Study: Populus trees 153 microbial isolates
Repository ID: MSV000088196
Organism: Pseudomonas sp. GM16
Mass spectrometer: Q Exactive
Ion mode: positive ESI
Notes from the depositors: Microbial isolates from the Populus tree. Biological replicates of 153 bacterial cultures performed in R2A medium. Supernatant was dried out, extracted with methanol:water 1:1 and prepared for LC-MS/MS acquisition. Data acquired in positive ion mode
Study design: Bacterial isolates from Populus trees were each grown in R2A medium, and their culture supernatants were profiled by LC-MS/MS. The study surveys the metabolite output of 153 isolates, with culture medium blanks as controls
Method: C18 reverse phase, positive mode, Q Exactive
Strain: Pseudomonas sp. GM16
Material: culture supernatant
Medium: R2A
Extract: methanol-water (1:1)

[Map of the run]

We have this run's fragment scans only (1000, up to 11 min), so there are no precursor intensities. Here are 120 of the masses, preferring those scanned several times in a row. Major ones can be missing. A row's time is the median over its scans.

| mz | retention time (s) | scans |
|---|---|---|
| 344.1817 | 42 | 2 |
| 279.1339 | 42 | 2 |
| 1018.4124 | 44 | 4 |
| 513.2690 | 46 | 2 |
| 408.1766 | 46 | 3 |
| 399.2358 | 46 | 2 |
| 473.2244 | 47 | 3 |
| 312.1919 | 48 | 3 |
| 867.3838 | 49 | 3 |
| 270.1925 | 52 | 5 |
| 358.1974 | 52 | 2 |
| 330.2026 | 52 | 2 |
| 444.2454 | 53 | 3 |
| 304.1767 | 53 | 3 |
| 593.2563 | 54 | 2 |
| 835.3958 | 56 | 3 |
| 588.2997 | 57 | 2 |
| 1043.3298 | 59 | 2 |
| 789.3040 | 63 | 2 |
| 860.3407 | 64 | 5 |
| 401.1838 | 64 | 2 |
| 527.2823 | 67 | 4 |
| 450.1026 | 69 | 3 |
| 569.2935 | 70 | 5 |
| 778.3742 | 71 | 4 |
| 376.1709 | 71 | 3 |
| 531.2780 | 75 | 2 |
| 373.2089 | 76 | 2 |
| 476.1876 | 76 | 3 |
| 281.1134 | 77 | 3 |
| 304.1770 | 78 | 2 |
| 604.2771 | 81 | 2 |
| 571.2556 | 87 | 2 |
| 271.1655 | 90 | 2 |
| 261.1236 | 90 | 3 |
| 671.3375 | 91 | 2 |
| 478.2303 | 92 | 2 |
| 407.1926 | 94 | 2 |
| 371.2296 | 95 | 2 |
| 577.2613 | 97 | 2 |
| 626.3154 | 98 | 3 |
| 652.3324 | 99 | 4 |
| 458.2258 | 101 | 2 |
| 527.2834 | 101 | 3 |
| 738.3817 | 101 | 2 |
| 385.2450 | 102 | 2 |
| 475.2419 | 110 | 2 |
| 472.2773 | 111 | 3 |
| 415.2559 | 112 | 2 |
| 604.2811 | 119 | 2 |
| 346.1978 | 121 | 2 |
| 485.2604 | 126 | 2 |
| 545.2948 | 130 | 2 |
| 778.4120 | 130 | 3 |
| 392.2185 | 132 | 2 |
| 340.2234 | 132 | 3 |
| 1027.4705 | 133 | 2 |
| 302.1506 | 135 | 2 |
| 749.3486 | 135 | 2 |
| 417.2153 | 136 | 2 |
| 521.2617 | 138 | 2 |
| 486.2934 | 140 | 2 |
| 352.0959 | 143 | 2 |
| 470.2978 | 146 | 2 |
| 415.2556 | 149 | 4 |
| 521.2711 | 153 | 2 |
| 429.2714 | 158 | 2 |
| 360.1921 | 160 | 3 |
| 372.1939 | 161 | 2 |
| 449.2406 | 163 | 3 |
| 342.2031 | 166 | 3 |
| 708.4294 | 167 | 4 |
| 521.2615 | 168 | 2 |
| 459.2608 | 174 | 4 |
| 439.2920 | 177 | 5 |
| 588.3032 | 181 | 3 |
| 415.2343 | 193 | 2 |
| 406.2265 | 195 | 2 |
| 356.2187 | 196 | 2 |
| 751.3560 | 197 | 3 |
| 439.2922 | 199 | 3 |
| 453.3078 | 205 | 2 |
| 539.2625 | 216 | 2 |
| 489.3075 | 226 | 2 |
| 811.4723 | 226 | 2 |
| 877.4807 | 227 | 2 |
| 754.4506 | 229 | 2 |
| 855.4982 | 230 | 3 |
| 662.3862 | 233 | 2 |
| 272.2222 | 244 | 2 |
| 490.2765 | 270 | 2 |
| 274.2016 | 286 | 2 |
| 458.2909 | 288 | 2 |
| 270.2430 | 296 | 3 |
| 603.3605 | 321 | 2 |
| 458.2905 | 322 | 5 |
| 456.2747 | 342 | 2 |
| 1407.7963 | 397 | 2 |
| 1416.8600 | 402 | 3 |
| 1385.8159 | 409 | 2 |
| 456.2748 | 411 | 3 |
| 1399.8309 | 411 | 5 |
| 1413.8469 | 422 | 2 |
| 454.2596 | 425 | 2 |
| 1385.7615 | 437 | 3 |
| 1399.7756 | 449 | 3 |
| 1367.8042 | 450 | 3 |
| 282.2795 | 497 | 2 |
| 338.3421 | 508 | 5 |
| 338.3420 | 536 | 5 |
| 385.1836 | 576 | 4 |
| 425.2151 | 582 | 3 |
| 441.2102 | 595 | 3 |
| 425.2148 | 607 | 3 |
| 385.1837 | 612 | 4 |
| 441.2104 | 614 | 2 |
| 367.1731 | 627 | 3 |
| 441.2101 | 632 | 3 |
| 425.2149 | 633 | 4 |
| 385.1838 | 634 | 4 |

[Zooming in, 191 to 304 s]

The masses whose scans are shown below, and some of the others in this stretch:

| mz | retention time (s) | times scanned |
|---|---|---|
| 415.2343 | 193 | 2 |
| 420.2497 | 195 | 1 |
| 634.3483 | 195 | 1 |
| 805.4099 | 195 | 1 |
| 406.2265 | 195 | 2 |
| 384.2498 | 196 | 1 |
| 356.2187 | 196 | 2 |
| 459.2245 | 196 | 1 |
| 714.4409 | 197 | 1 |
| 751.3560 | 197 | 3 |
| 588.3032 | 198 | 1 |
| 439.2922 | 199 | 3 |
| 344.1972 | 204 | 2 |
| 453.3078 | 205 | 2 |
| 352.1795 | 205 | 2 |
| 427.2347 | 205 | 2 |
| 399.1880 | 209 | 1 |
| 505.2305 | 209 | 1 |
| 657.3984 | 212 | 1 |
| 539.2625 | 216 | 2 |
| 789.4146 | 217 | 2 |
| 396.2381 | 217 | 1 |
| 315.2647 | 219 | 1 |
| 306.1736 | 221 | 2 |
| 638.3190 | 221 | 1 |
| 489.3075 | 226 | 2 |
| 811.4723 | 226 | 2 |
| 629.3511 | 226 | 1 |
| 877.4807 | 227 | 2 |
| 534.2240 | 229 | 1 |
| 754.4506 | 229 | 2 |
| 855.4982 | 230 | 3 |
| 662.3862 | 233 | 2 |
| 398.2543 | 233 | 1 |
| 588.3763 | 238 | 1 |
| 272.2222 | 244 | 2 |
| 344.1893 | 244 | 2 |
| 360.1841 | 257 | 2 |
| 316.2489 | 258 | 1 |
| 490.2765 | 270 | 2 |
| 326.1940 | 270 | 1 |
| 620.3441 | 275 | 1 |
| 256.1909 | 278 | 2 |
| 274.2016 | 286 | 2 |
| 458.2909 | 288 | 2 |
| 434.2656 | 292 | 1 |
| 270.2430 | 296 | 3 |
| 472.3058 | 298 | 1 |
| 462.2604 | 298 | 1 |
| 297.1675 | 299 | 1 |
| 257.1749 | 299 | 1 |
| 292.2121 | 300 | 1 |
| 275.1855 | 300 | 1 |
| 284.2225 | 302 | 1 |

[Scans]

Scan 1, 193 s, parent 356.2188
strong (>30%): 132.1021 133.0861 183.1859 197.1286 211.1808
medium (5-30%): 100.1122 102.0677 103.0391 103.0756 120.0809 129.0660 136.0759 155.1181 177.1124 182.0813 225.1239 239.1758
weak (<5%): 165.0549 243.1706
C17H30N3O5+; most likely C17H29N3O5 as [M+H]+. No structure assigned. A better scan would help confirm this. (p = 0.79).
Peak formulas, by exact mass:
  243.1706 C12H23N2O3+
  239.1758 C13H23N2O2+
  225.1239 C11H17N2O3+
  211.1808 C12H23N2O+
  197.1286 C10H17N2O2+
  183.1859 C11H23N2+
  182.0813 C9H12NO3+
  165.0549 C9H9O3+
  155.1181 C8H15N2O+
  136.0759 C8H10NO+
  132.1021 C6H14NO2+
  129.0660 C5H9N2O2+
  120.0809 C8H10N+
  103.0756 C5H11O2+
  103.0391 C4H7O3+
  100.1122 C6H14N+

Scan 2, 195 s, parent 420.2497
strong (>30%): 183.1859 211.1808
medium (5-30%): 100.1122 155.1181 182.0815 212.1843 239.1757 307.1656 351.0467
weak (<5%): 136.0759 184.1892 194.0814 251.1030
Best ion formula, uncertain: C22H34N3O5+. (p = 0.64).
Peak formulas, by exact mass:
  307.1656 C16H23N2O4+
  251.1030 C12H15N2O4+
  239.1757 C13H23N2O2+
  211.1808 C12H23N2O+
  194.0814 C10H12NO3+
  183.1859 C11H23N2+
  182.0815 C9H12NO3+
  155.1181 C8H15N2O+
  136.0759 C8H10NO+
  100.1122 C6H14N+

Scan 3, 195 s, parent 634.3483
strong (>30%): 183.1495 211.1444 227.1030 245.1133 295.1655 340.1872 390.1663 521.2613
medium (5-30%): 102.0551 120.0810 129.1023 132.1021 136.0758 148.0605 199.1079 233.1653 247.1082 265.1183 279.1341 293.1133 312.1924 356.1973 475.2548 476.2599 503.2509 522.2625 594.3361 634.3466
Tentatively CCC(C)C(NC(=O)C(Cc1ccc(O)cc1)NC(=O)C(CC(C)C)NC(=O)C1CCCN1C(=O)C(N)CCC(=O)O)C(=O)O or a related isomer (C31H47N5O9, [M+H]+). (p = 0.51).
Peak formulas, by exact mass:
  634.3466 C31H48N5O9+ (precursor)
  521.2613 C25H37N4O8+
  503.2509 C25H35N4O7+
  475.2548 C24H35N4O6+
  390.1663 C19H24N3O6+
  356.1973 C20H26N3O3+
  340.1872 C16H26N3O5+
  312.1924 C15H26N3O4+
  295.1655 C15H23N2O4+
  293.1133 C14H17N2O5+
  279.1341 C14H19N2O4+
  265.1183 C13H17N2O4+
  247.1082 C13H15N2O3+
  245.1133 C10H17N2O5+
  233.1653 C14H21N2O+
  227.1030 C10H15N2O4+
  211.1444 C11H19N2O2+
  199.1079 C9H15N2O3+
  183.1495 C10H19N2O+
  148.0605 C5H10NO4+
  136.0758 C8H10NO+
  132.1021 C6H14NO2+
  129.1023 C6H13N2O+
  120.0810 C8H10N+
  102.0551 C4H8NO2+

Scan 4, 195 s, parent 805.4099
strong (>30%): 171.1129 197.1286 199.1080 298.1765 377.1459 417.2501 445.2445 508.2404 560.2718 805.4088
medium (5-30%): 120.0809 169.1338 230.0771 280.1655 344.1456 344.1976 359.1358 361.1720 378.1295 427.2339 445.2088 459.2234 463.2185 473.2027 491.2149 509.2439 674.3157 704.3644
Best ion formula, uncertain: C37H57N8O12+. (p = 0.64).
Peak formulas, by exact mass:
  805.4088 C37H57N8O12+ (precursor)
  344.1976 C19H26N3O3+
  298.1765 C14H24N3O4+
  280.1655 C14H22N3O3+
  230.0771 C8H12N3O5+
  199.1080 C9H15N2O3+
  197.1286 C10H17N2O2+
  171.1129 C8H15N2O2+
  169.1338 C9H17N2O+
  120.0809 C8H10N+

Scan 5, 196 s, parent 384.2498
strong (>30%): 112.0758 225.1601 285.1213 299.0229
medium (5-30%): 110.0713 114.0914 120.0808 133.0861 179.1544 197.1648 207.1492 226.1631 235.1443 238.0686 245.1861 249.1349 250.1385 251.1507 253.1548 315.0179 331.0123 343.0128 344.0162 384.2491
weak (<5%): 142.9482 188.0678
C19H34N3O5+; most likely C19H33N3O5 as [M+H]+. No structure assigned. A better scan would help confirm this. (p = 0.89).
Peak formulas, by exact mass:
  384.2491 C19H34N3O5+ (precursor)
  253.1548 C13H21N2O3+
  245.1861 C12H25N2O3+
  235.1443 C13H19N2O2+
  225.1601 C12H21N2O2+
  207.1492 C12H19N2O+
  197.1648 C11H21N2O+
  179.1544 C11H19N2+
  120.0808 C8H10N+
  114.0914 C6H12NO+
  112.0758 C6H10NO+
  110.0713 C5H8N3+

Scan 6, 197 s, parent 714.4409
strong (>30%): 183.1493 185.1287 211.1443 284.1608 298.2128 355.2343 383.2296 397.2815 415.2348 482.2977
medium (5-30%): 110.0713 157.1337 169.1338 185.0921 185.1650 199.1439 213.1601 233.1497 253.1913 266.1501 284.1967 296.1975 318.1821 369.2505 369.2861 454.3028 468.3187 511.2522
By mass alone: 169.1338 C9H17N2O+, 157.1337 C8H17N2O+, 110.0713 C5H8N3+. No formula scored well. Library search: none.

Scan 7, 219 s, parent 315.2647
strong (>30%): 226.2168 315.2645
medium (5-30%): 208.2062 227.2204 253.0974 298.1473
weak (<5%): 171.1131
Tentative formulas, best first: C17H35N2O3+, score 0.72. If right, neutral C17H34N2O3, [M+H]+. Under C17H35N2O3+: fragment formulas: 226.2168 C14H28NO+, 208.2062 C14H26N+, 171.1131 C8H15N2O2+. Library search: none.

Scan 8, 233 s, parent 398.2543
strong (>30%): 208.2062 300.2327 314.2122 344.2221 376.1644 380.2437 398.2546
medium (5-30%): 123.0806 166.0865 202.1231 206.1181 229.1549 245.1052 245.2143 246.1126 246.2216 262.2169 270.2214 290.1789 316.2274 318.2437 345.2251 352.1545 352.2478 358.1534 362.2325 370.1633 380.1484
Best ion formula, uncertain: C21H36NO6+. (p = 0.59).
Peak formulas, by exact mass:
  398.2546 C21H36NO6+ (precursor)
  380.2437 C21H34NO5+ loss of H2O
  362.2325 C21H32NO4+ loss of 2 H2O
  352.2478 C20H34NO4+ loss of CH2O2
  344.2221 C21H30NO3+ loss of 3 H2O
  318.2437 C20H32NO2+ loss of CH4O4
  316.2274 C20H30NO2+
  314.2122 C20H28NO2+
  300.2327 C20H30NO+
  270.2214 C19H28N+
  262.2169 C17H28NO+
  246.2216 C17H28N+
  245.2143 C17H27N+•
  208.2062 C14H26N+
  206.1181 C12H16NO2+
  202.1231 C13H16NO+
  166.0865 C9H12NO2+
  123.0806 C8H11O+

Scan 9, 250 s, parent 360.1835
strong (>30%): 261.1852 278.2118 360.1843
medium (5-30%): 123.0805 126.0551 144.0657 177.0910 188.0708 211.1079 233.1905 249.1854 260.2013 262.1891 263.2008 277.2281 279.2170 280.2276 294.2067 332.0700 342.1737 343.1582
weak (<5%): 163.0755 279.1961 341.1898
Mass differences fit NH3 to 343.1582, H2O to 342.1737, SO3 to 280.2276. Tentative formulas, best first: C17H30NO5S+, score 0.89. Under C17H30NO5S+: assigned ions: 343.1582 C17H27O5S+, 342.1737 C17H28NO4S+, 294.2067 C17H28NO3+, 280.2276 C17H30NO2+, 279.1961 C17H27O3+, 278.2118 C17H28NO2+, 263.2008 C17H27O2+, 261.1852 C17H25O2+, 260.2013 C17H26NO+, 249.1854 C16H25O2+, 233.1905 C16H25O+, 188.0708 C11H10NO2+, 177.0910 C11H13O2+, 163.0755 C10H11O2+, 144.0657 C6H10NO3+, 126.0551 C6H8NO2+, 123.0805 C8H11O+. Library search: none.

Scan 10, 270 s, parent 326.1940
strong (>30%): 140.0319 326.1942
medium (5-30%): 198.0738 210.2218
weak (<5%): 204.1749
Tentative formulas, best first: C15H29NNaO5+, score 0.49. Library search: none.

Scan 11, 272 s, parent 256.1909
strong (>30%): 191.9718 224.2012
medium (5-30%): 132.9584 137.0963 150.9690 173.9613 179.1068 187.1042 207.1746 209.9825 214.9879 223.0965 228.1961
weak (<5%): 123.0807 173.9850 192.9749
Best ion formula, uncertain: C14H26NO3+. Another ion of the same compound would help confirm this. Much of the strong signal is not assigned to this ion.

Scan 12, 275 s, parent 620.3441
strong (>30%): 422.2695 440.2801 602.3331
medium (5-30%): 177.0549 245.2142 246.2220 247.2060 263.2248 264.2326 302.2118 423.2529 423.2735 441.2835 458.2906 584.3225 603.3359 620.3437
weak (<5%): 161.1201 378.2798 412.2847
C33H50NO10+; most likely C33H49NO10 as [M+H]+. No structure assigned. (p = 0.85).
Peak formulas, by exact mass:
  620.3437 C33H50NO10+ (precursor)
  602.3331 C33H48NO9+ loss of H2O
  584.3225 C33H46NO8+ loss of 2 H2O
  458.2906 C27H40NO5+
  440.2801 C27H38NO4+
  423.2529 C27H35O4+
  422.2695 C27H36NO3+
  412.2847 C26H38NO3+
  378.2798 C26H36NO+
  302.2118 C19H28NO2+
  264.2326 C17H30NO+
  263.2248 C17H29NO+•
  247.2060 C17H27O+
  246.2220 C17H28N+
  245.2142 C17H27N+•
  177.0549 C10H9O3+

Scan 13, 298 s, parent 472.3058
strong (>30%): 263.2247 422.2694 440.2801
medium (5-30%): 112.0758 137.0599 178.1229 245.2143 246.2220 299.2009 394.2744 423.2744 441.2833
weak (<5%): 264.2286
Ion formula C28H42NO5+; adduct and structure open. (p = 0.98).
Peak formulas, by exact mass:
  440.2801 C27H38NO4+ loss of CH4O
  422.2694 C27H36NO3+
  394.2744 C26H36NO2+ loss of C2H6O3
  299.2009 C20H27O2+
  263.2247 C17H29NO+•
  246.2220 C17H28N+
  178.1229 C11H16NO+
  137.0599 C8H9O2+
  112.0758 C6H10NO+

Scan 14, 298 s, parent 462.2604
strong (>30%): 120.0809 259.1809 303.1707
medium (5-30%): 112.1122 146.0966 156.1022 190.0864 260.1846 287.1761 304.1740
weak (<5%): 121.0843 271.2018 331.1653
Ion formula C27H37NNaO4+; adduct and structure open. Another ion of the same compound would help confirm this. (p = 0.93).
Peak formulas, by exact mass:
  190.0864 C11H12NO2+
  156.1022 C8H14NO2+
  146.0966 C10H12N+
  120.0809 C8H10N+
  112.1122 C7H14N+

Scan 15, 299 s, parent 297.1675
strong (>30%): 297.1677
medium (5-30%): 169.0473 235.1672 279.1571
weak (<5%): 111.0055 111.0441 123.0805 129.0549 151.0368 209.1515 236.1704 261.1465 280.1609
C14H26NaO5+; most likely C14H26O5 as [M+Na]+. No structure assigned. (p = 0.96).
Peak formulas, by exact mass:
  297.1677 C14H26NaO5+ (precursor)
  279.1571 C14H24NaO4+ loss of H2O
  235.1672 C13H24NaO2+ loss of CH2O3
  209.1515 C11H22NaO2+ loss of C3H4O3
  169.0473 C6H10NaO4+
  151.0368 C6H8NaO3+
  129.0549 C6H9O3+
  123.0805 C8H11O+
  111.0441 C6H7O2+
  111.0055 C3H4NaO3+

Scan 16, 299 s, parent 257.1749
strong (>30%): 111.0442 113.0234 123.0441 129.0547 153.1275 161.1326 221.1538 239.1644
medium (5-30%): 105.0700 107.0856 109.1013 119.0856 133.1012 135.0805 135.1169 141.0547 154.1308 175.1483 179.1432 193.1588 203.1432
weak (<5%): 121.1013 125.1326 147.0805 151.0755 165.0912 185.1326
C14H25O4+; most likely C14H24O4 as [M+H]+. No structure assigned. (p = 0.90).
Peak formulas, by exact mass:
  239.1644 C14H23O3+ loss of H2O
  221.1538 C14H21O2+ loss of 2 H2O
  203.1432 C14H19O+ loss of 3 H2O
  193.1588 C13H21O+ loss of CH2O2 + H2O
  185.1326 C14H17+
  179.1432 C12H19O+ loss of C2H6O3
  175.1483 C13H19+
  161.1326 C12H17+
  153.1275 C10H17O+
  141.0547 C7H9O3+
  135.1169 C10H15+
  135.0805 C9H11O+
  133.1012 C10H13+
  129.0547 C6H9O3+
  125.1326 C9H17+
  123.0441 C7H7O2+
  121.1013 C9H13+
  119.0856 C9H11+
  113.0234 C5H5O3+
  111.0442 C6H7O2+
  109.1013 C8H13+
  107.0856 C8H11+
  105.0700 C8H9+

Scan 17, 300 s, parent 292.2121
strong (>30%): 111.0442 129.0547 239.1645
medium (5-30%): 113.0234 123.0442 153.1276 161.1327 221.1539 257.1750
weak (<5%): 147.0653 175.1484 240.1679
Elutes with scan 15, and together they fit one molecule, C14H26O5, as [M+Na]+ there and [M+NH4]+ here. That would make the ion C14H30NO5+.
Peak formulas, by exact mass:
  257.1750 C14H25O4+ loss of H2O + NH3
  239.1645 C14H23O3+ loss of 2 H2O + NH3
  221.1539 C14H21O2+
  175.1484 C13H19+
  161.1327 C12H17+
  153.1276 C10H17O+
  147.0653 C6H11O4+
  129.0547 C6H9O3+
  123.0442 C7H7O2+
  113.0234 C5H5O3+
  111.0442 C6H7O2+

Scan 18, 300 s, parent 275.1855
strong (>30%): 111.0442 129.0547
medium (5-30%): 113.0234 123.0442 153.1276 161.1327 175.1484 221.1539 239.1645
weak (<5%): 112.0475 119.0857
Appears at about the same time as scan 15, and the two masses fit one molecule, C14H26O5, as [M+Na]+ there and [M+H]+ here. That would make the ion C14H27O5+.
Peak formulas, by exact mass:
  239.1645 C14H23O3+ loss of 2 H2O
  221.1539 C14H21O2+ loss of 3 H2O
  175.1484 C13H19+
  161.1327 C12H17+
  153.1276 C10H17O+
  129.0547 C6H9O3+
  123.0442 C7H7O2+
  119.0857 C9H11+
  113.0234 C5H5O3+
  111.0442 C6H7O2+

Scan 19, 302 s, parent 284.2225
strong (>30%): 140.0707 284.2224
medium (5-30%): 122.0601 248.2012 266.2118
C16H30NO3+; most likely C16H29NO3 as [M+H]+. No structure assigned. (p = 0.91).
Peak formulas, by exact mass:
  284.2224 C16H30NO3+ (precursor)
  266.2118 C16H28NO2+ loss of H2O
  248.2012 C16H26NO+ loss of 2 H2O
  140.0707 C7H10NO2+
  122.0601 C7H8NO+

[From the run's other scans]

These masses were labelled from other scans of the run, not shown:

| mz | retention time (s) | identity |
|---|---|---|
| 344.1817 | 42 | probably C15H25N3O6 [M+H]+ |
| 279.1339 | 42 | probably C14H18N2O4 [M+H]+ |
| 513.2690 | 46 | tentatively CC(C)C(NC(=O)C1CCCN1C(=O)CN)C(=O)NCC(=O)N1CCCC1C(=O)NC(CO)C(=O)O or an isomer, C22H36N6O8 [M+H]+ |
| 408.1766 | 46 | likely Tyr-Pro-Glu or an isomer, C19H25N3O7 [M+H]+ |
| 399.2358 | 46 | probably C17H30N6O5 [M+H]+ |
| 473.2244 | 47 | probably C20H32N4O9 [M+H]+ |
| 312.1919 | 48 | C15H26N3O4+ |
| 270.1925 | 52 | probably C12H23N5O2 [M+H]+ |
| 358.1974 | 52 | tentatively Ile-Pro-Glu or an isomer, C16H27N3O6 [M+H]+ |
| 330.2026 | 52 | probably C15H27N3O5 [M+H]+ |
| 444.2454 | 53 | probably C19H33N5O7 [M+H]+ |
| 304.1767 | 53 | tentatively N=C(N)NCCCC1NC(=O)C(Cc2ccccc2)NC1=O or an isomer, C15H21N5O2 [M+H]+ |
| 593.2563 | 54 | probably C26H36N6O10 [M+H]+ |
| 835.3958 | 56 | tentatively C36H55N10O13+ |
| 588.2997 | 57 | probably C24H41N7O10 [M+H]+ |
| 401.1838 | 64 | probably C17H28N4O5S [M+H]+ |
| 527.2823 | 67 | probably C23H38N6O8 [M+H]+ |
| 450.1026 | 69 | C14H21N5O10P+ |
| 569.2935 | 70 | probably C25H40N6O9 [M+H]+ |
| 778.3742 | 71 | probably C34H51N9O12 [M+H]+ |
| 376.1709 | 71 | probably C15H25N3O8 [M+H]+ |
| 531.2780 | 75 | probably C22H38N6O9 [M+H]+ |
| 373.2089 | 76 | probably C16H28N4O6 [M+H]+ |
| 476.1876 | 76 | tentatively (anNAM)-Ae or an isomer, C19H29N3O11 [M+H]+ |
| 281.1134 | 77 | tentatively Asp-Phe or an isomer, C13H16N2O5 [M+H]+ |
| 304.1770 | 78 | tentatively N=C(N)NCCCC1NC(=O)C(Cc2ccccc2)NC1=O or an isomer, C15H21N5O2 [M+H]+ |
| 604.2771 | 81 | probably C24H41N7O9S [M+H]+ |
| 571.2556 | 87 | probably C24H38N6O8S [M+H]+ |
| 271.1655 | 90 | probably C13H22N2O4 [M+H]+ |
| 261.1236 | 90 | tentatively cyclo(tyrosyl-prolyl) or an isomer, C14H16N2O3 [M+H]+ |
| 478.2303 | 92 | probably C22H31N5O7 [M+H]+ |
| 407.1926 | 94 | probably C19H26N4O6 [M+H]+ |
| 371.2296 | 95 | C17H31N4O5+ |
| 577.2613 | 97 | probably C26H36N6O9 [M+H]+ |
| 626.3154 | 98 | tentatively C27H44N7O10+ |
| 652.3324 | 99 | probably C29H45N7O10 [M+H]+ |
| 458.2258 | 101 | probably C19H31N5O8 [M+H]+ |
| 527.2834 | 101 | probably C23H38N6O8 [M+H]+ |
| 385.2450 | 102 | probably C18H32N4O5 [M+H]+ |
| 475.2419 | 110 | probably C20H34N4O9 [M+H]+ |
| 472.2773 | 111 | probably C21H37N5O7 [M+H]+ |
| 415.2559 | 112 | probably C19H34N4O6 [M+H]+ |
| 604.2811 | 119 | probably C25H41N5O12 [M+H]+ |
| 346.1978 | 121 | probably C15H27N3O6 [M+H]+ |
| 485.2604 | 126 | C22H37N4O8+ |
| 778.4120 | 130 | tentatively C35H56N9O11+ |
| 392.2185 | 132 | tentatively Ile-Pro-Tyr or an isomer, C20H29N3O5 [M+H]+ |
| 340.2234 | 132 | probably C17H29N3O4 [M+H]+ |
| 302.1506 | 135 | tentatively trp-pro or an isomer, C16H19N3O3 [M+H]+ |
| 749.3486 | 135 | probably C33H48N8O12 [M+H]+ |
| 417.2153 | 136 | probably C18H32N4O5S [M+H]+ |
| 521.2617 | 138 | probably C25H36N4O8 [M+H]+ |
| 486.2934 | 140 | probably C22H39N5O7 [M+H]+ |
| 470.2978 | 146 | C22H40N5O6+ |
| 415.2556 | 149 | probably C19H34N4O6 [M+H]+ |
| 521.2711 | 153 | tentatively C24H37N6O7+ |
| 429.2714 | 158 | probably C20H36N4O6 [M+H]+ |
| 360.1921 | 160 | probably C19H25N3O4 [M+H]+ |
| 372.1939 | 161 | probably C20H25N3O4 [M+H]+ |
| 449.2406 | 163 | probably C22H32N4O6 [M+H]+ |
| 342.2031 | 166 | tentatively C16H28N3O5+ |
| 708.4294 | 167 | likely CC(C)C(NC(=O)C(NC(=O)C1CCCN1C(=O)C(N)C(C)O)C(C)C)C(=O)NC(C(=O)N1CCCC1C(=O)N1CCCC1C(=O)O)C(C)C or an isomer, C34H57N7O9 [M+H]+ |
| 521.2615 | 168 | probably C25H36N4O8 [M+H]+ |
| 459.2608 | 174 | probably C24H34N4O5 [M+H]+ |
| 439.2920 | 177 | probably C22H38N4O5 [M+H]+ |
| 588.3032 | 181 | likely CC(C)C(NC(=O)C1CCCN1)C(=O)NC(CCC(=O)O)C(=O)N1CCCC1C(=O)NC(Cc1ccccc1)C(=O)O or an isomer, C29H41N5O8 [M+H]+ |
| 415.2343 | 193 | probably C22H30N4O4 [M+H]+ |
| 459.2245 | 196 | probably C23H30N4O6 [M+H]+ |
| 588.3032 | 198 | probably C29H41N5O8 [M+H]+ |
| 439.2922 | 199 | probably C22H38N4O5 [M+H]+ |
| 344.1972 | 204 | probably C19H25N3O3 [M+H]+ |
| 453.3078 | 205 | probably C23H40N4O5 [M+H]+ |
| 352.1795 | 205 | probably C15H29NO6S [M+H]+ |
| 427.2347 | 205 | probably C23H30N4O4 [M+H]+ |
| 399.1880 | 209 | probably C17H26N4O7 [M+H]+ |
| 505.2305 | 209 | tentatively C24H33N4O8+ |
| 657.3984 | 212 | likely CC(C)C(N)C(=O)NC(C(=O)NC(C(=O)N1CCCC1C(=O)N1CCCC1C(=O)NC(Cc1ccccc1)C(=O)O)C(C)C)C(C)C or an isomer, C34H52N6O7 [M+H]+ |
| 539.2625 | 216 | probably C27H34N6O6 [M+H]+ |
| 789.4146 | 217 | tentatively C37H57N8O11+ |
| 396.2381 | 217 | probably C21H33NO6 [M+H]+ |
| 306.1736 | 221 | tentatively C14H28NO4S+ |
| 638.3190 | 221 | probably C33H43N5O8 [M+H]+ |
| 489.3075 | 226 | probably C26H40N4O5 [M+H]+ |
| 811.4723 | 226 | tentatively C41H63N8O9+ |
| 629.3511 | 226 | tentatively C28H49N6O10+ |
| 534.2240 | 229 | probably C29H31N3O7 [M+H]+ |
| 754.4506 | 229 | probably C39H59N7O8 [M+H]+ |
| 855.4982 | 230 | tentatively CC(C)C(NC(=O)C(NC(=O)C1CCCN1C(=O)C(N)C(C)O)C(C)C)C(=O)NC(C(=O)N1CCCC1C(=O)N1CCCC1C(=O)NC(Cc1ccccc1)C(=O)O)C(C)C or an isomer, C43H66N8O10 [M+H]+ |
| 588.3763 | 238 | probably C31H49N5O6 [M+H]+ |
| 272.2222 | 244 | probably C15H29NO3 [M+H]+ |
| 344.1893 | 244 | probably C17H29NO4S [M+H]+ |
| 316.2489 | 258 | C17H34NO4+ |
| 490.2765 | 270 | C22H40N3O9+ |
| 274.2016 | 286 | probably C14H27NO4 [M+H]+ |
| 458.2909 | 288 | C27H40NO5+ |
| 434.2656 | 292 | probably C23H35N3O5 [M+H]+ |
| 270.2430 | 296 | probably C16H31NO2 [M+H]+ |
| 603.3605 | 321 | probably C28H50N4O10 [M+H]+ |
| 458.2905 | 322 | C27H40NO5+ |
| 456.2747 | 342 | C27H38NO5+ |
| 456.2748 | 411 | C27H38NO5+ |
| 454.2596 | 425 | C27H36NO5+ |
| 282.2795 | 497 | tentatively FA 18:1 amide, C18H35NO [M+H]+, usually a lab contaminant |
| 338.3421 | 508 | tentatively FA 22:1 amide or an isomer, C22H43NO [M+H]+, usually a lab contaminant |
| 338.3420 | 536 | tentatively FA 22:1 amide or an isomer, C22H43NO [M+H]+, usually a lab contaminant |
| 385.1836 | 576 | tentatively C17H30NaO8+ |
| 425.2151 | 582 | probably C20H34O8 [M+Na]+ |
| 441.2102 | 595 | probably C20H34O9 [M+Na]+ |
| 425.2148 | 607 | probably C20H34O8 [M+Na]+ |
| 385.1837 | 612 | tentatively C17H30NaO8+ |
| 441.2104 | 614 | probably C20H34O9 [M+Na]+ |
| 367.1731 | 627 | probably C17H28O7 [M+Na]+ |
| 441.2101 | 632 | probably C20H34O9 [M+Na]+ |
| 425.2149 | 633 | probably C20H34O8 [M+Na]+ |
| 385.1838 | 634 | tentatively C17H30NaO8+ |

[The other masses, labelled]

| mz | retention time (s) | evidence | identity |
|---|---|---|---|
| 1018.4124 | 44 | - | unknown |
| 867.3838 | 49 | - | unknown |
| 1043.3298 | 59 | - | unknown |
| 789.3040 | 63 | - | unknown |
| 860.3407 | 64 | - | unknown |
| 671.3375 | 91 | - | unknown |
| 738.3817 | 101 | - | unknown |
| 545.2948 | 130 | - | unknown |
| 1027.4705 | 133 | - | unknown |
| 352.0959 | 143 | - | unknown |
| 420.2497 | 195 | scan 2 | tentatively C22H34N3O5+ |
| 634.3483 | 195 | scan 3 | tentatively CCC(C)C(NC(=O)C(Cc1ccc(O)cc1)NC(=O)C(CC(C)C)NC(=O)C1CCCN1C(=O)C(N)CCC(=O)O)C(=O)O or an isomer, C31H47N5O9 [M+H]+ |
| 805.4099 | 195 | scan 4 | tentatively C37H57N8O12+ |
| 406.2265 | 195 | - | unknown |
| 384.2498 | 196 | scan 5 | probably C19H33N3O5 [M+H]+ |
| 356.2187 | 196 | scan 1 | probably C17H29N3O5 [M+H]+ |
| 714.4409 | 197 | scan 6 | unknown |
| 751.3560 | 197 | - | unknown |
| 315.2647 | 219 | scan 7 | unknown |
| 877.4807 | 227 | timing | probably [M+Na]+ of the molecule that gives 855.4982 (C43H66N8O10) |
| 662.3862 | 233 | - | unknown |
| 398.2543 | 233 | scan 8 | tentatively C21H36NO6+ |
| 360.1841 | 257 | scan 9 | unknown |
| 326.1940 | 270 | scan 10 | unknown |
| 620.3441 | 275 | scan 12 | probably C33H49NO10 [M+H]+ |
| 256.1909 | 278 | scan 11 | tentatively C14H26NO3+ (the spectrum may be mixed) |
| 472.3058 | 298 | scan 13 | C28H42NO5+ |
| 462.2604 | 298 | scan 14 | probably C27H37NNaO4+ |
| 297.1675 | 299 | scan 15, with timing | probably [M+Na]+ of the molecule that gives 275.1855 (C14H26O5) |
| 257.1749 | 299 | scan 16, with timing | probably [M+H-H2O]+ of the molecule that gives 275.1855 (C14H26O5) |
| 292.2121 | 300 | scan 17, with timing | probably [M+NH4]+ of the molecule that gives 275.1855 (C14H26O5) |
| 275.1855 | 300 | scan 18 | probably C14H26O5 [M+H]+ |
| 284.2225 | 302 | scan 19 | probably C16H29NO3 [M+H]+ |
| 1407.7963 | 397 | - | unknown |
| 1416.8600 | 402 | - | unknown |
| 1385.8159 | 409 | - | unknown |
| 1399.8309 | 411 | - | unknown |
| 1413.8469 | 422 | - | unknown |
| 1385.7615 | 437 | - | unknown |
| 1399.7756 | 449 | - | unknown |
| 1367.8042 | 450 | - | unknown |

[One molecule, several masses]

- At 230 s, 2 masses probably come from one molecule, tentatively CC(C)C(NC(=O)C(NC(=O)C1CCCN1C(=O)C(N)C(C)O)C(C)C)C(=O)NC(C(=O)N1CCCC1C(=O)N1CCCC1C(=O)NC(Cc1ccccc1)C(=O)O)C(C)C or an isomer (C43H66N8O10): 855.4982 [M+H]+ and 877.4807 [M+Na]+.
- At 300 s, 4 masses probably come from one molecule, C14H26O5: 275.1855 [M+H]+, 297.1675 [M+Na]+, 292.2121 [M+NH4]+ and 257.1749 [M+H-H2O]+.